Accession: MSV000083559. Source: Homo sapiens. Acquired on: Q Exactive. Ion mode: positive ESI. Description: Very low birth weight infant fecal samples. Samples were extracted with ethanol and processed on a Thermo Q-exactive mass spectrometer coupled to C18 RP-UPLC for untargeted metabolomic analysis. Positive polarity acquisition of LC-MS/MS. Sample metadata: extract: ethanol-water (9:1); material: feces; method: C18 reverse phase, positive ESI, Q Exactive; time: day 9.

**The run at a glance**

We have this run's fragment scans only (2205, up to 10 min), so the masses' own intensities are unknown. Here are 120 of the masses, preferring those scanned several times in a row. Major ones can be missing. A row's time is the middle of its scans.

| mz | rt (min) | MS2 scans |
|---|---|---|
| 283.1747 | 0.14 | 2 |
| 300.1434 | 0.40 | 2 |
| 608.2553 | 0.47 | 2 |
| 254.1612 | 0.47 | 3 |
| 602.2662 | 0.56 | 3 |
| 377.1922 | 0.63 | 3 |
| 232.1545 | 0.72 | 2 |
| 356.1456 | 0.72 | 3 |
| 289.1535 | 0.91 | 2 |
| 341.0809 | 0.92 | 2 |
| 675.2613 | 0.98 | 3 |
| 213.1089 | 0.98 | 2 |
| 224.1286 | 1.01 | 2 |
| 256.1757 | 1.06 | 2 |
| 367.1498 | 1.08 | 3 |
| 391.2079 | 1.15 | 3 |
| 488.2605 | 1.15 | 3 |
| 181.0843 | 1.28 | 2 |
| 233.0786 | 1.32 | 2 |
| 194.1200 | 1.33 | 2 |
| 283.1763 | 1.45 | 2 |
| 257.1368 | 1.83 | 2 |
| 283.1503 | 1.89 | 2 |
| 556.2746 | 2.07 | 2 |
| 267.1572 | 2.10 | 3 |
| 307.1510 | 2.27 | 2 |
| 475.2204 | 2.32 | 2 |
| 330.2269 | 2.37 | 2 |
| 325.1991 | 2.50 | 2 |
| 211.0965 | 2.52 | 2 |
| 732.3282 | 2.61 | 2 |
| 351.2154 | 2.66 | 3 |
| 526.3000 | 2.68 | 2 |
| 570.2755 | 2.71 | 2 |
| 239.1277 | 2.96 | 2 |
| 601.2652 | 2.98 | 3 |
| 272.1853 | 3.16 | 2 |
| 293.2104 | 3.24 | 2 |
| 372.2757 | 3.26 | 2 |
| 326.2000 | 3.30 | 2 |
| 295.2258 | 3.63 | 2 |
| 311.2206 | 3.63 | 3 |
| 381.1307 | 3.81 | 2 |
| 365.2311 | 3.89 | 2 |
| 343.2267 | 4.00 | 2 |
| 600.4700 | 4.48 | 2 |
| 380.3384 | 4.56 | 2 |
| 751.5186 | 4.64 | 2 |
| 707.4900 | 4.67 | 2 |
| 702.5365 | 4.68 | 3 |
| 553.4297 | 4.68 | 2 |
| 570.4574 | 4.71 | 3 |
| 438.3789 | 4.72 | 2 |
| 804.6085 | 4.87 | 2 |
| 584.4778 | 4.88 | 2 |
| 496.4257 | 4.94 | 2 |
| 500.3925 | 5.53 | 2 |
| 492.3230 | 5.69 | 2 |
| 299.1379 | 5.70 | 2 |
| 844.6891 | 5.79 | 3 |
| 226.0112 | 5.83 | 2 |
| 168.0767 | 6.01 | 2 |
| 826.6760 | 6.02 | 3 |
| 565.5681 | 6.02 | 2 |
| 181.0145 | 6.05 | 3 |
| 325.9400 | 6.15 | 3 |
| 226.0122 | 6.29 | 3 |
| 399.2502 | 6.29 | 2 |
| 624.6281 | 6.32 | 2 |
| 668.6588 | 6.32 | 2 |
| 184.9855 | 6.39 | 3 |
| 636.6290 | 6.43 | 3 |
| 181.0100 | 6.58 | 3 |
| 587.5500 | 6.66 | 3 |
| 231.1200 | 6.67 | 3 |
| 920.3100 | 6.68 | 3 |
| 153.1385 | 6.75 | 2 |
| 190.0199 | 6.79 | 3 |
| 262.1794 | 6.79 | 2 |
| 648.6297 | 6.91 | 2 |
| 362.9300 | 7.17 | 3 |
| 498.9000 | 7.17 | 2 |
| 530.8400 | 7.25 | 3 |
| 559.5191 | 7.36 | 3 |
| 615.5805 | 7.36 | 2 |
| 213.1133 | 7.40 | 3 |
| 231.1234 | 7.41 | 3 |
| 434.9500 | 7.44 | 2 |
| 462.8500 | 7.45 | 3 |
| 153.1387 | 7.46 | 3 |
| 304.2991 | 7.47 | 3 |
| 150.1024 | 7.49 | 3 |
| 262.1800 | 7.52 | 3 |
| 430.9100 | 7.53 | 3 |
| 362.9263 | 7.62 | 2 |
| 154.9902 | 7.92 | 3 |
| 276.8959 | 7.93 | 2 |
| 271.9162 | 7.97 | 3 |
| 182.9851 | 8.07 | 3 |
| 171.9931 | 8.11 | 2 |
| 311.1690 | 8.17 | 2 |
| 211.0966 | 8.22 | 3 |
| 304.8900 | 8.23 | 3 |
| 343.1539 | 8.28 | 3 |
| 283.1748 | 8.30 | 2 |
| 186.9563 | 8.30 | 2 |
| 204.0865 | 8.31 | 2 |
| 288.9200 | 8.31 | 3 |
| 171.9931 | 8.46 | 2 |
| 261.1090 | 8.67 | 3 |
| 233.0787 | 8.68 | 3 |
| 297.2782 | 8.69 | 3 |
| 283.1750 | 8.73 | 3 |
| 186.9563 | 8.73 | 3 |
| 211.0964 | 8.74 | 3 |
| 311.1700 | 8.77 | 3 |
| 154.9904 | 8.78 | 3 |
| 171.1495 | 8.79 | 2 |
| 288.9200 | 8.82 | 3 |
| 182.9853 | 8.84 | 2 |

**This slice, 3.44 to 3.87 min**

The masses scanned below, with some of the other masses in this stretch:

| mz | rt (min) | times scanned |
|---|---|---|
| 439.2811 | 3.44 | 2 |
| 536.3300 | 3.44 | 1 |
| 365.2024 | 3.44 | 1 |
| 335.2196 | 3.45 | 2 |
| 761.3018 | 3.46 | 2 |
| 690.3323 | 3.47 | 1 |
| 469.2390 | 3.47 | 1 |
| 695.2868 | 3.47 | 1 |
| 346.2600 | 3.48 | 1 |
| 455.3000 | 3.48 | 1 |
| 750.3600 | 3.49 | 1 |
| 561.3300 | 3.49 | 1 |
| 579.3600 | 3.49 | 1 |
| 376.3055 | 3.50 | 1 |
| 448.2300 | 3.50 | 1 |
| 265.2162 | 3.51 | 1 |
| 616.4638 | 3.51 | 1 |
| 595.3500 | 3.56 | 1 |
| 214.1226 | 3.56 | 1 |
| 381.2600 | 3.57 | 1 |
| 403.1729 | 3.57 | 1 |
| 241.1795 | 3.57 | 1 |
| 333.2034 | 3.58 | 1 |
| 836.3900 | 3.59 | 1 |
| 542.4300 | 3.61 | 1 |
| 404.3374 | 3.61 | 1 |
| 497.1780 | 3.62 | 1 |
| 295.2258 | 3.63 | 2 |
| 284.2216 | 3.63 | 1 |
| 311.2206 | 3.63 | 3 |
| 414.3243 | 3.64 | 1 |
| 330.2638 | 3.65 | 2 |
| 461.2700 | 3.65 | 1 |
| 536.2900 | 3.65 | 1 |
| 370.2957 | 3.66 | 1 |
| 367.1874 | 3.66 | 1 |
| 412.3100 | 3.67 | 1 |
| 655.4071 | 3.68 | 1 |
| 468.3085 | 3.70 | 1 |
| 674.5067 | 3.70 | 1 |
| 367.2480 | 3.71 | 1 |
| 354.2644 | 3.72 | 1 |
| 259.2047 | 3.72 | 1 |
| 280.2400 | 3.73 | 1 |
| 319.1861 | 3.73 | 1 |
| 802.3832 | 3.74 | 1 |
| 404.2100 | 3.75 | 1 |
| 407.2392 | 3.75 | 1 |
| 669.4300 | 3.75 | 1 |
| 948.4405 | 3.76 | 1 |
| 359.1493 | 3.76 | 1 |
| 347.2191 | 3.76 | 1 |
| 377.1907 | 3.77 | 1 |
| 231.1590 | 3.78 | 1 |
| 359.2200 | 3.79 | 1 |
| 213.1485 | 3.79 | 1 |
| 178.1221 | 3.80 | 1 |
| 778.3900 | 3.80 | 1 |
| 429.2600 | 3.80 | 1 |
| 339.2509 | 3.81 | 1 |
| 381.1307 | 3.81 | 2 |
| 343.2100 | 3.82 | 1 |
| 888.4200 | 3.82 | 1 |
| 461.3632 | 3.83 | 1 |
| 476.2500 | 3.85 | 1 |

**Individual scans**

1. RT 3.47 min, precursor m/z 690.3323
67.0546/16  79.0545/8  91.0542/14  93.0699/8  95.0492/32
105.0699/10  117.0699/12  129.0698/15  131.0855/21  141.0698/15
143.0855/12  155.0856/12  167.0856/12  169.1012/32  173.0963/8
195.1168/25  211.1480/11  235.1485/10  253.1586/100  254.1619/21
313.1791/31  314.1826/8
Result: Ion C32H52NO15+, likely [M+NH4]+ of C32H48O15; structure open. (p = 0.82).
Fragment ions: 67.0546 C5H7+ | 79.0545 C6H7+ | 91.0542 C7H7+ | 93.0699 C7H9+ | 95.0492 C6H7O+ | 105.0699 C8H9+ | 117.0699 C9H9+ | 129.0698 C10H9+ | 131.0855 C10H11+ | 141.0698 C11H9+ | 143.0855 C11H11+ | 155.0856 C12H11+ | 167.0856 C13H11+ | 169.1012 C13H13+ | 173.0963 C12H13O+ | 195.1168 C15H15+ | 211.1480 C16H19+ | 235.1485 C18H19+ | 253.1586 C18H21O+ | 313.1791 C20H25O3+

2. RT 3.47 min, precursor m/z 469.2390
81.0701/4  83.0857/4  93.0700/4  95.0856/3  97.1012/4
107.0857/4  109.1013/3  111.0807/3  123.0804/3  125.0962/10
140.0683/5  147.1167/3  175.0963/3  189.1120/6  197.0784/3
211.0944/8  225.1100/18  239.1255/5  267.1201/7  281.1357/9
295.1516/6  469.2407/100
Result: Best ion formula, uncertain: C22H38NaO9+.
Fragment ions: 81.0701 C6H9+ | 83.0857 C6H11+ | 93.0700 C7H9+ | 95.0856 C7H11+ | 97.1012 C7H13+ | 107.0857 C8H11+ | 109.1013 C8H13+ | 111.0807 C7H11O+ | 123.0804 C8H11O+ | 125.0962 C8H13O+ | 147.1167 C11H15+ | 175.0963 C8H15O4+ | 189.1120 C9H17O4+ | 197.0784 C8H14NaO4+ | 211.0944 C9H16NaO4+ | 225.1100 C10H18NaO4+ | 239.1255 C11H20NaO4+ | 267.1201 C12H20NaO5+ | 281.1357 C13H22NaO5+ (loss of C9H16O4) | 295.1516 C14H24NaO5+ (loss of C8H14O4) | 469.2407 precursor

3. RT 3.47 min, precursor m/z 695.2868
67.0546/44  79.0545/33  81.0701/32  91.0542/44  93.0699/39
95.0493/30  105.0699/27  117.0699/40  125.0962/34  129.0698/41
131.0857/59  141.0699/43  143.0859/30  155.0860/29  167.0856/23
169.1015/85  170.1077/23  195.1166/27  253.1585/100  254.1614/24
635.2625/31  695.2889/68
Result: Comes out with scan 1, and the two masses fit one molecule, C32H48O15, as [M+NH4]+ there and [M+Na]+ here. That would make the ion C32H48NaO15+.
Fragment ions: 67.0546 C5H7+ | 79.0545 C6H7+ | 81.0701 C6H9+ | 91.0542 C7H7+ | 93.0699 C7H9+ | 95.0493 C6H7O+ | 105.0699 C8H9+ | 117.0699 C9H9+ | 125.0962 C8H13O+ | 129.0698 C10H9+ | 131.0857 C10H11+ | 141.0699 C11H9+ | 143.0859 C11H11+ | 155.0860 C12H11+ | 167.0856 C13H11+ | 169.1015 C13H13+ | 195.1166 C15H15+ | 253.1585 C18H21O+ | 695.2889 precursor

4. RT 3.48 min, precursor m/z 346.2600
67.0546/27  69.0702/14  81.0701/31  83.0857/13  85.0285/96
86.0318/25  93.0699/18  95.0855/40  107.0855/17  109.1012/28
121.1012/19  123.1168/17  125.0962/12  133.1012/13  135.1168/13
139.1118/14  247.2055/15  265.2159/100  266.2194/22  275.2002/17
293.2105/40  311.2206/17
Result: acylcarnitine; CAR 11:0;O; C18H35NO5; [M+H]+.
Fragment ions: 67.0546 C5H7+ | 69.0702 C5H9+ | 81.0701 C6H9+ | 83.0857 C6H11+ | 85.0285 C4H5O2+ | 93.0699 C7H9+ | 95.0855 C7H11+ | 107.0855 C8H11+ | 109.1012 C8H13+ | 121.1012 C9H13+ | 123.1168 C9H15+ | 125.0962 C8H13O+ | 133.1012 C10H13+ | 135.1168 C10H15+ | 139.1118 C9H15O+ | 247.2055 C17H27O+ | 265.2159 C17H29O2+ | 275.2002 C18H27O2+ | 293.2105 C18H29O3+ (loss of 2 H2O + NH3) | 311.2206 C18H31O4+ (loss of H2O + NH3)

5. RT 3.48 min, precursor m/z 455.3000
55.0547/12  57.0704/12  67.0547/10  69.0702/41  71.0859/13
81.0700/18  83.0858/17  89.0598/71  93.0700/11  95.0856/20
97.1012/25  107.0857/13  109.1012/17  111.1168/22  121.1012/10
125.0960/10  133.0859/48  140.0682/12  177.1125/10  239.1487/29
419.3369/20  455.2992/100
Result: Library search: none. Ranked ion formulas (unconfirmed): C25H43O7+ 0.48. By mass alone: 121.1012 C9H13+, 111.1168 C8H15+, 109.1012 C8H13+, 107.0857 C8H11+, 97.1012 C7H13+, 95.0856 C7H11+, 93.0700 C7H9+, 89.0598 C4H9O2+, 83.0858 C6H11+, 81.0700 C6H9+, 71.0859 C5H11+, 69.0702 C5H9+, 67.0547 C5H7+, 57.0704 C4H9+, 55.0547 C4H7+. Often a marker: 89.0598 (polyethylene glycol unit); isomers are possible.

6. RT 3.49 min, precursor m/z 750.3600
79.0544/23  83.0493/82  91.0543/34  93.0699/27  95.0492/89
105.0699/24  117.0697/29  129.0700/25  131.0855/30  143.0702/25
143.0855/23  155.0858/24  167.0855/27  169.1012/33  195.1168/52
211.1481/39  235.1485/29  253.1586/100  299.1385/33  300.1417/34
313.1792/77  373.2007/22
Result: Ion C34H56NO17+, likely [M+NH4]+ of C34H52O17; structure open. (p = 0.73).
Fragment ions: 79.0544 C6H7+ | 83.0493 C5H7O+ | 91.0543 C7H7+ | 93.0699 C7H9+ | 95.0492 C6H7O+ | 105.0699 C8H9+ | 117.0697 C9H9+ | 129.0700 C10H9+ | 131.0855 C10H11+ | 143.0702 C7H11O3+ | 143.0855 C11H11+ | 155.0858 C12H11+ | 167.0855 C13H11+ | 169.1012 C13H13+ | 195.1168 C15H15+ | 211.1481 C16H19+ | 235.1485 C18H19+ | 253.1586 C18H21O+ | 313.1792 C20H25O3+ | 373.2007 C22H29O5+

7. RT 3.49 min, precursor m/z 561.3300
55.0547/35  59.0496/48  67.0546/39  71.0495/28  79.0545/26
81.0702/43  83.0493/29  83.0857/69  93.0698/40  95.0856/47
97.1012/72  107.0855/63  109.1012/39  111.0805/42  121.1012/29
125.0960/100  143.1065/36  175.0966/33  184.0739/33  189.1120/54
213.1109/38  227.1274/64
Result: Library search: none. Formula: undetermined. By mass alone: 121.1012 C9H13+, 109.1012 C8H13+, 107.0855 C8H11+, 97.1012 C7H13+, 95.0856 C7H11+, 93.0698 C7H9+, 83.0857 C6H11+, 81.0702 C6H9+, 79.0545 C6H7+, 71.0495 C4H7O+, 67.0546 C5H7+, 59.0496 C3H7O+, 55.0547 C4H7+.

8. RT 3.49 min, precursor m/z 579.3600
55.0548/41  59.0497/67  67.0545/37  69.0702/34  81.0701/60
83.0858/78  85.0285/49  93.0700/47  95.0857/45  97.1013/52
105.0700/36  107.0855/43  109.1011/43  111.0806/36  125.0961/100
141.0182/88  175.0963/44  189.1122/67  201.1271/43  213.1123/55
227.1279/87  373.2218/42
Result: Best ion formula, uncertain: C28H52NO11+. The selected precursor is its M+1 isotope peak. (p = 0.55)

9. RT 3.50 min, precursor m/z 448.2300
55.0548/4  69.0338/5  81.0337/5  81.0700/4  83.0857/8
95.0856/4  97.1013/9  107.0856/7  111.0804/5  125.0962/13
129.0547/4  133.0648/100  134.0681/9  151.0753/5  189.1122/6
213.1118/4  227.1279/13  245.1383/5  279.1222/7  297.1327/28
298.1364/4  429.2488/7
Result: Ion C24H34NO7+, likely [M+NH4]+ of C24H30O7; structure open. (p = 0.84).
Fragment ions: 69.0338 C4H5O+ | 81.0337 C5H5O+ | 83.0857 C6H11+ | 95.0856 C7H11+ | 97.1013 C7H13+ | 107.0856 C8H11+ | 111.0804 C7H11O+ | 125.0962 C8H13O+ | 129.0547 C6H9O3+ | 133.0648 C9H9O+ | 151.0753 C9H11O2+ | 189.1122 C9H17O4+ | 213.1118 C11H17O4+ | 227.1279 C12H19O4+ | 245.1383 C12H21O5+ | 279.1222 C15H19O5+ (loss of C9H15NO2) | 297.1327 C15H21O6+ (loss of C9H13NO)

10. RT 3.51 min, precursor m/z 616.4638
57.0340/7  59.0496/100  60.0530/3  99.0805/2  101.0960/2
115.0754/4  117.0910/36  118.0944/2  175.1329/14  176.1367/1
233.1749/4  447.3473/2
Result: Likely PPG (10), CC(O)COC(C)COC(C)COC(C)COC(C)COC(C)COC(C)COC(C)COC(C)COC(C)CO (C30H62O11, [M+NH4]+). (p = 0.81).
Fragment ions: 57.0340 C3H5O+ | 59.0496 C3H7O+ | 115.0754 C6H11O2+ | 117.0910 C6H13O2+ | 175.1329 C9H19O3+ | 233.1749 C12H25O4+
Ranked candidates for C30H62O11 [M+NH4]+: PPG (10), CC(O)COC(C)COC(C)COC(C)COC(C)COC(C)COC(C)COC(C)COC(C)COC(C)CO: 81% | CC(O)COC(C)COC(C)COC(C)COC(C)COCC(C)OCC(C)OCC(C)OCC(C)OCC(C)O: 6% | something else: 13%

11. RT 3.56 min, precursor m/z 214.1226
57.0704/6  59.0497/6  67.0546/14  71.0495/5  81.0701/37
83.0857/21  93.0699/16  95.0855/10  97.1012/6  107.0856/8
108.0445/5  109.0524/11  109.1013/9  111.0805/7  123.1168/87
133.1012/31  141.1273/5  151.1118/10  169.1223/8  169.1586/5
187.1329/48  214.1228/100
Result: Ion C14H16NO+, likely [M+H]+ of C14H15NO; structure open. (p = 1.00).
Fragment ions: 57.0704 C4H9+ (loss of C10H7NO) | 59.0497 C3H7O+ (loss of C11H9N) | 67.0546 C5H7+ (loss of C9H9NO) | 71.0495 C4H7O+ (loss of C10H9N) | 81.0701 C6H9+ (loss of C8H7NO) | 83.0857 C6H11+ (loss of C8H5NO) | 93.0699 C7H9+ (loss of C7H7NO) | 95.0855 C7H11+ (loss of C7H5NO) | 107.0856 C8H11+ (loss of C6H5NO) | 108.0445 C6H6NO+ (loss of C8H10) | 109.0524 C6H7NO+• | 109.1013 C8H13+ (loss of C6H3NO) | 111.0805 C7H11O+ (loss of C7H5N) | 133.1012 C10H13+ (loss of C4H3NO) | 214.1228 precursor

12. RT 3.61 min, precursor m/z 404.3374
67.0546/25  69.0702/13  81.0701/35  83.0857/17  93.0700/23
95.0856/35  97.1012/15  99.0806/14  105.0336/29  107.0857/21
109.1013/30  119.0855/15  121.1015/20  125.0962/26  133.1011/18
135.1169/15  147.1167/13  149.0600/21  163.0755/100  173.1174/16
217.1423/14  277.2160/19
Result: Ion C22H46NO5+, likely [M+NH4]+ of C22H42O5; structure open. (p = 0.72).
Fragment ions: 67.0546 C5H7+ | 69.0702 C5H9+ | 81.0701 C6H9+ | 83.0857 C6H11+ | 93.0700 C7H9+ | 95.0856 C7H11+ | 97.1012 C7H13+ | 99.0806 C6H11O+ | 105.0336 C7H5O+ | 107.0857 C8H11+ | 109.1013 C8H13+ | 119.0855 C9H11+ | 121.1015 C9H13+ | 125.0962 C8H13O+ | 133.1011 C10H13+ | 135.1169 C10H15+ | 147.1167 C11H15+ | 149.0600 C9H9O2+ | 163.0755 C10H11O2+ | 173.1174 C9H17O3+ | 217.1423 C11H21O4+ (loss of C11H25NO)

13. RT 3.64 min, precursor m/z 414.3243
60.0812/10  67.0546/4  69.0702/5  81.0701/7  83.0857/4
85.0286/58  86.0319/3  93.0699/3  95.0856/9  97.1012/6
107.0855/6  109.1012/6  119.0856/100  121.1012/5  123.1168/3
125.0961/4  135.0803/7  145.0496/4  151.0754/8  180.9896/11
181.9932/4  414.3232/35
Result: Composition C23H44NO5+; not identified further. (p = 1.00).
Fragment ions: 60.0812 C3H10N+ | 69.0702 C5H9+ | 81.0701 C6H9+ | 83.0857 C6H11+ | 85.0286 C4H5O2+ | 95.0856 C7H11+ | 97.1012 C7H13+ | 107.0855 C8H11+ | 109.1012 C8H13+ | 119.0856 C9H11+ | 121.1012 C9H13+ | 125.0961 C8H13O+ | 135.0803 C9H11O+ | 145.0496 C6H9O4+ | 151.0754 C9H11O2+ | 414.3232 precursor

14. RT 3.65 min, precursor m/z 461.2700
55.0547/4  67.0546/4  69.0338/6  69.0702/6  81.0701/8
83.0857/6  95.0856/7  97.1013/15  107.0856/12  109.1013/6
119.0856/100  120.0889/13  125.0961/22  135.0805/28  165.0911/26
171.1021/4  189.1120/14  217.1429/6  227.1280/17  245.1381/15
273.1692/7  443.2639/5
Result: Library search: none. Formula: undetermined. By mass alone: 119.0856 C9H11+, 109.1013 C8H13+, 107.0856 C8H11+, 97.1013 C7H13+, 95.0856 C7H11+, 83.0857 C6H11+, 81.0701 C6H9+, 69.0702 C5H9+, 69.0338 C4H5O+.

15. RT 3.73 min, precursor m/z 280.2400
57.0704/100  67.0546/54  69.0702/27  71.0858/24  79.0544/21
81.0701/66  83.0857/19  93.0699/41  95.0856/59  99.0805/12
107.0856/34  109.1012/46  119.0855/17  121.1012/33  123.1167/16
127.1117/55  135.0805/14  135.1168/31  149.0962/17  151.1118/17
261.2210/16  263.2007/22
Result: Best ion formula, uncertain: C16H35KN+. This ion alone may not settle the call.

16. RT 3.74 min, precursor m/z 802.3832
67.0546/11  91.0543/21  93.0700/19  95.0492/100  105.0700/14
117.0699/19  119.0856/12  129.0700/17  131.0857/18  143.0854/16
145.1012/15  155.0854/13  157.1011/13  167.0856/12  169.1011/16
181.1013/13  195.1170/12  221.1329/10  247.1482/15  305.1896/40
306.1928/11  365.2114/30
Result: Best ion formula, uncertain: C38H60NO17+. (p = 0.59).
Fragment ions: 67.0546 C5H7+ | 91.0543 C7H7+ | 93.0700 C7H9+ | 95.0492 C6H7O+ | 105.0700 C8H9+ | 117.0699 C9H9+ | 119.0856 C9H11+ | 129.0700 C10H9+ | 131.0857 C10H11+ | 143.0854 C11H11+ | 145.1012 C11H13+ | 155.0854 C12H11+ | 157.1011 C12H13+ | 167.0856 C13H11+ | 169.1011 C13H13+ | 181.1013 C14H13+ | 195.1170 C15H15+ | 221.1329 C17H17+ | 247.1482 C19H19+ | 305.1896 C22H25O+ | 365.2114 C24H29O3+

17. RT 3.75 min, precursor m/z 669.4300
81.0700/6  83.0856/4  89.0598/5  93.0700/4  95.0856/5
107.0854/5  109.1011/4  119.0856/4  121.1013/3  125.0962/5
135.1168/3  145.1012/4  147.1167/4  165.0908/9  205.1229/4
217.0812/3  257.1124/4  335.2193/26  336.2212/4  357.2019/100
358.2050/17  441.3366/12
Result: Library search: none. Formula: undetermined. By mass alone: 95.0856 C7H11+, 89.0598 C4H9O2+, 81.0700 C6H9+.

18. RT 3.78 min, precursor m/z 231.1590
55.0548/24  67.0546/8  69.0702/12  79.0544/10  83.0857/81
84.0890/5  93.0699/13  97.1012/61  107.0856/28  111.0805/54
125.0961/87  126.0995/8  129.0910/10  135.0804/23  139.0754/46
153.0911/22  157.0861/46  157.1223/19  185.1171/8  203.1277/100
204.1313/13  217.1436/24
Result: Ion C12H23O4+, likely [M+H]+ of C12H22O4; structure open. (p = 0.99). Class: Fatty Acyls.
Fragment ions: 55.0548 C4H7+ (loss of C8H16O4) | 67.0546 C5H7+ (loss of C7H16O4) | 69.0702 C5H9+ (loss of C7H14O4) | 79.0544 C6H7+ | 83.0857 C6H11+ (loss of C6H12O4) | 93.0699 C7H9+ | 97.1012 C7H13+ (loss of C5H10O4) | 107.0856 C8H11+ | 111.0805 C7H11O+ (loss of C5H12O3) | 125.0961 C8H13O+ (loss of C4H10O3) | 129.0910 C7H13O2+ (loss of C5H10O2) | 135.0804 C9H11O+ | 153.0911 C9H13O2+ | 157.0861 C8H13O3+ (loss of C4H10O) | 157.1223 C9H17O2+ (loss of C3H6O2) | 185.1171 C10H17O3+ (loss of C2H6O) | 203.1277 C10H19O4+ (loss of C2H4) | 217.1436 C11H21O4+ (loss of CH2)
Ranked candidates for C12H22O4 [M+H]+: Diethyl suberate, CCOC(=O)CCCCCCC(=O)OCC: 44% | Dodecanedioic acid, O=C(O)CCCCCCCCCCC(=O)O: 4% | something else: 52%

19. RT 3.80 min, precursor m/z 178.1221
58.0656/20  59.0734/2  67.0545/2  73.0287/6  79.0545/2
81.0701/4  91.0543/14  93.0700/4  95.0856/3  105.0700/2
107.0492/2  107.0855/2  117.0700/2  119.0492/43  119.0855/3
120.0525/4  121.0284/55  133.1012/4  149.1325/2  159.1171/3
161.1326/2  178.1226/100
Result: Composition C11H16NO+; not identified further. (p = 1.00).
Fragment ions: 58.0656 C3H8N+ (loss of C8H8O) | 67.0545 C5H7+ (loss of C6H9NO) | 81.0701 C6H9+ (loss of C5H7NO) | 91.0543 C7H7+ (loss of C4H9NO) | 93.0700 C7H9+ (loss of C4H7NO) | 95.0856 C7H11+ (loss of C4H5NO) | 119.0492 C8H7O+ (loss of C3H9N) | 119.0855 C9H11+ (loss of C2H5NO) | 133.1012 C10H13+ (loss of CH3NO) | 178.1226 precursor
Ranked candidates for C11H16NO [M]+: trimethyl(phenacyl)azanium, C[N+](C)(C)CC(=O)c1ccccc1: 37% | (2-formylphenyl)methyl-trimethylazanium, C[N+](C)(C)Cc1ccccc1C=O: 6% | (3-formylphenyl)methyl-trimethylazanium, C[N+](C)(C)Cc1cccc(C=O)c1: 5% | something else: 52%

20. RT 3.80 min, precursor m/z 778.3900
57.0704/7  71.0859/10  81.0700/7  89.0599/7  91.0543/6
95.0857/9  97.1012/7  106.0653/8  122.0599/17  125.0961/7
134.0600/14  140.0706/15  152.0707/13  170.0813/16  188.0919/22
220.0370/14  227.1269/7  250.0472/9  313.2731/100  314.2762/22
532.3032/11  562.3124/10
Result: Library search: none. Formula: undetermined. By mass alone: 106.0653 C7H8N+, 97.1012 C7H13+, 95.0857 C7H11+, 91.0543 C7H7+, 89.0599 C4H9O2+, 81.0700 C6H9+, 71.0859 C5H11+, 57.0704 C4H9+.

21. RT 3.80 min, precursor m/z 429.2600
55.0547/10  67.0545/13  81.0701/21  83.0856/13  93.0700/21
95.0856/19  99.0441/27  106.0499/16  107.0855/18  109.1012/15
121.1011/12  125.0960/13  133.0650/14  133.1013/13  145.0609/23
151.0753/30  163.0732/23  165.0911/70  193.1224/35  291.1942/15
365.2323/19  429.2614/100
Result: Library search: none. Ranked ion formulas (unconfirmed): C21H37N2O7+ 0.19. By mass alone: 145.0609 C5H9N2O3+, 133.1013 C10H13+, 121.1011 C9H13+, 109.1012 C8H13+, 107.0855 C8H11+, 106.0499 C3H8NO3+, 95.0856 C7H11+, 93.0700 C7H9+, 83.0856 C6H11+, 81.0701 C6H9+, 67.0545 C5H7+, 55.0547 C4H7+.

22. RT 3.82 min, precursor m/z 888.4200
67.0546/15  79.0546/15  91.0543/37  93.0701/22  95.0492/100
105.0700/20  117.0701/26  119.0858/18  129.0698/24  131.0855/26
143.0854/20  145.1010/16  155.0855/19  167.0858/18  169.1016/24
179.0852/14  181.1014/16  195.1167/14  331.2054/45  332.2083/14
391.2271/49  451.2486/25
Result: Best ion formula, uncertain: C42H66NO19+. (p = 0.57).
Fragment ions: 67.0546 C5H7+ | 79.0546 C6H7+ | 91.0543 C7H7+ | 93.0701 C7H9+ | 95.0492 C6H7O+ | 105.0700 C8H9+ | 117.0701 C9H9+ | 119.0858 C9H11+ | 129.0698 C10H9+ | 131.0855 C10H11+ | 143.0854 C11H11+ | 145.1010 C11H13+ | 155.0855 C12H11+ | 167.0858 C13H11+ | 169.1016 C13H13+ | 179.0852 C14H11+ | 181.1014 C14H13+ | 195.1167 C15H15+ | 331.2054 C24H27O+ | 391.2271 C26H31O3+ | 451.2486 C28H35O5+

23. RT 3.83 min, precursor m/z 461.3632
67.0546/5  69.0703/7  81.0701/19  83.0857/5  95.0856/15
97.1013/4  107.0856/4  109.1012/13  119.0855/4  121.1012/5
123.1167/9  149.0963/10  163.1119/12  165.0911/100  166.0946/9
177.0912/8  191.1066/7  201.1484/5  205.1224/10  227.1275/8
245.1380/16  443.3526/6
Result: Composition C29H49O4+; not identified further. (p = 1.00).
Fragment ions: 67.0546 C5H7+ | 69.0703 C5H9+ | 81.0701 C6H9+ | 83.0857 C6H11+ | 95.0856 C7H11+ | 97.1013 C7H13+ | 109.1012 C8H13+ | 119.0855 C9H11+ | 121.1012 C9H13+ | 123.1167 C9H15+ | 149.0963 C10H13O+ | 163.1119 C11H15O+ | 165.0911 C10H13O2+ | 177.0912 C11H13O2+ | 191.1066 C12H15O2+ | 201.1484 C11H21O3+ | 205.1224 C13H17O2+ | 227.1275 C12H19O4+ | 443.3526 C29H47O3+ (loss of H2O)

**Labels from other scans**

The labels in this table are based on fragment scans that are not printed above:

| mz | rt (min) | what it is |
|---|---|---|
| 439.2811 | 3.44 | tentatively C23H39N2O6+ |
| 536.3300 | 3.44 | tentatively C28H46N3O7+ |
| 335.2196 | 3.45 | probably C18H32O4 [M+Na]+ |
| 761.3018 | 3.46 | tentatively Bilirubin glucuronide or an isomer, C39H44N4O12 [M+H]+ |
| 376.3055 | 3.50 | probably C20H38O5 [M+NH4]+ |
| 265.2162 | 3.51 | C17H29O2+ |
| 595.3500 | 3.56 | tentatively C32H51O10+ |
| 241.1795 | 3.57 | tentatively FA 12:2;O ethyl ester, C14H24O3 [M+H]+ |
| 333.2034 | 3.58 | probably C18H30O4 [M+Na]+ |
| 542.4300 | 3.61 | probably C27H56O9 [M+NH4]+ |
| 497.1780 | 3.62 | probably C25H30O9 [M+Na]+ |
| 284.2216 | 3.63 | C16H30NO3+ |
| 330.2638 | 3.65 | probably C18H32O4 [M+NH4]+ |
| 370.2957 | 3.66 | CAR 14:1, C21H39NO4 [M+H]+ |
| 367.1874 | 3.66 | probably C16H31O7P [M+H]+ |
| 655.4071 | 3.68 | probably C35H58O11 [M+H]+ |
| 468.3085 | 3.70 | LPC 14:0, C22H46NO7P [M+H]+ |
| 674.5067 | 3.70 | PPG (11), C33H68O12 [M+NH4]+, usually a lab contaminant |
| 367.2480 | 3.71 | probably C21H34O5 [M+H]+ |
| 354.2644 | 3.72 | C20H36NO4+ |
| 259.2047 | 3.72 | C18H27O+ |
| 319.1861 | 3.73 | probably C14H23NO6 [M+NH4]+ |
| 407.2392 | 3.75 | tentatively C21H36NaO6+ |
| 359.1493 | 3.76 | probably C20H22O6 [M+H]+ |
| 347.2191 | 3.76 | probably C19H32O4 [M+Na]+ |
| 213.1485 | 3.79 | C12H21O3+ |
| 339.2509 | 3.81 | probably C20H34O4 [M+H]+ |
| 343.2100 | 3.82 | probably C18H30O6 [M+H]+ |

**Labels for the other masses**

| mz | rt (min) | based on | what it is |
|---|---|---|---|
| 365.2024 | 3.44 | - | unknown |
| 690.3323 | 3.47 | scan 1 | probably C32H48O15 [M+NH4]+ |
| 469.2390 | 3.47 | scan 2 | tentatively C22H38NaO9+ |
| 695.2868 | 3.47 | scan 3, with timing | probably [M+Na]+ of the molecule that gives 690.3323 (C32H48O15) |
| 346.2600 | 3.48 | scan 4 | CAR 11:0;O, C18H35NO5 [M+H]+ |
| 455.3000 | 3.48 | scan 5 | unknown |
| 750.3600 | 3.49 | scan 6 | probably C34H52O17 [M+NH4]+ |
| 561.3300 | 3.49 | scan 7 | unknown |
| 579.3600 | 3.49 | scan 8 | perhaps an isotope peak of C28H52NO11+ |
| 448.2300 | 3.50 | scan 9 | probably C24H30O7 [M+NH4]+ |
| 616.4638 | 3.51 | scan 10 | likely PPG (10), C30H62O11 [M+NH4]+, usually a lab contaminant |
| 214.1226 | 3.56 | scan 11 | probably C14H15NO [M+H]+ |
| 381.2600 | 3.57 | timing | probably [M+Na]+ of the molecule that gives 376.3055 (C20H38O5) |
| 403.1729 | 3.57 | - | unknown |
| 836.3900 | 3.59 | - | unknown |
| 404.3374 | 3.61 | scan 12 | probably C22H42O5 [M+NH4]+ |
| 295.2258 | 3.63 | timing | probably [M+H-H2O]+ of the molecule that gives 330.2638 (C18H32O4) |
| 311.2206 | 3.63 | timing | probably [M+H]+ of the molecule that gives 333.2034 (C18H30O4) |
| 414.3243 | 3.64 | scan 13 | C23H44NO5+ |
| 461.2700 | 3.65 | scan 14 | unknown |
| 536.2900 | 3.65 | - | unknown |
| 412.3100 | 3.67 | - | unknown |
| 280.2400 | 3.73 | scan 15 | tentatively C16H35KN+ |
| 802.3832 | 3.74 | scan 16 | tentatively C38H60NO17+ |
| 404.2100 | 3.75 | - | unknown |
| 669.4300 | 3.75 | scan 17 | unknown |
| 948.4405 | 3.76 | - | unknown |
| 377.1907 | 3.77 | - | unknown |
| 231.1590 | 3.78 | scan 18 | probably C12H22O4 [M+H]+ |
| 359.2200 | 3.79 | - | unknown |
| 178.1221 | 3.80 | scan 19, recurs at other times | C11H16NO+ (perhaps background, or a peak's tail) |
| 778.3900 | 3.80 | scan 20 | unknown |
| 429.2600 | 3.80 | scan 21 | unknown |
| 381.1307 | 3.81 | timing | probably [M+Na]+ of the molecule that gives 359.1493 (C20H22O6) |
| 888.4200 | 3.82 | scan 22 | tentatively C42H66NO19+ |
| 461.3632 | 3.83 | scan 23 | C29H49O4+ |
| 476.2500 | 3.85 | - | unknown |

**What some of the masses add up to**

- At 3.47 min, 2 masses probably come from one molecule, C32H48O15: 690.3323 [M+NH4]+ and 695.2868 [M+Na]+.
- At 3.50 min, 2 masses probably come from one molecule, C20H38O5: 376.3055 [M+NH4]+ and 381.2600 [M+Na]+.
- At 3.58 min, 2 masses probably come from one molecule, C18H30O4: 333.2034 [M+Na]+ and 311.2206 [M+H]+.
- At 3.65 min, 2 masses probably come from one molecule, C18H32O4: 330.2638 [M+NH4]+ and 295.2258 [M+H-H2O]+.
- At 3.76 min, 2 masses probably come from one molecule, C20H22O6: 359.1493 [M+H]+ and 381.1307 [M+Na]+.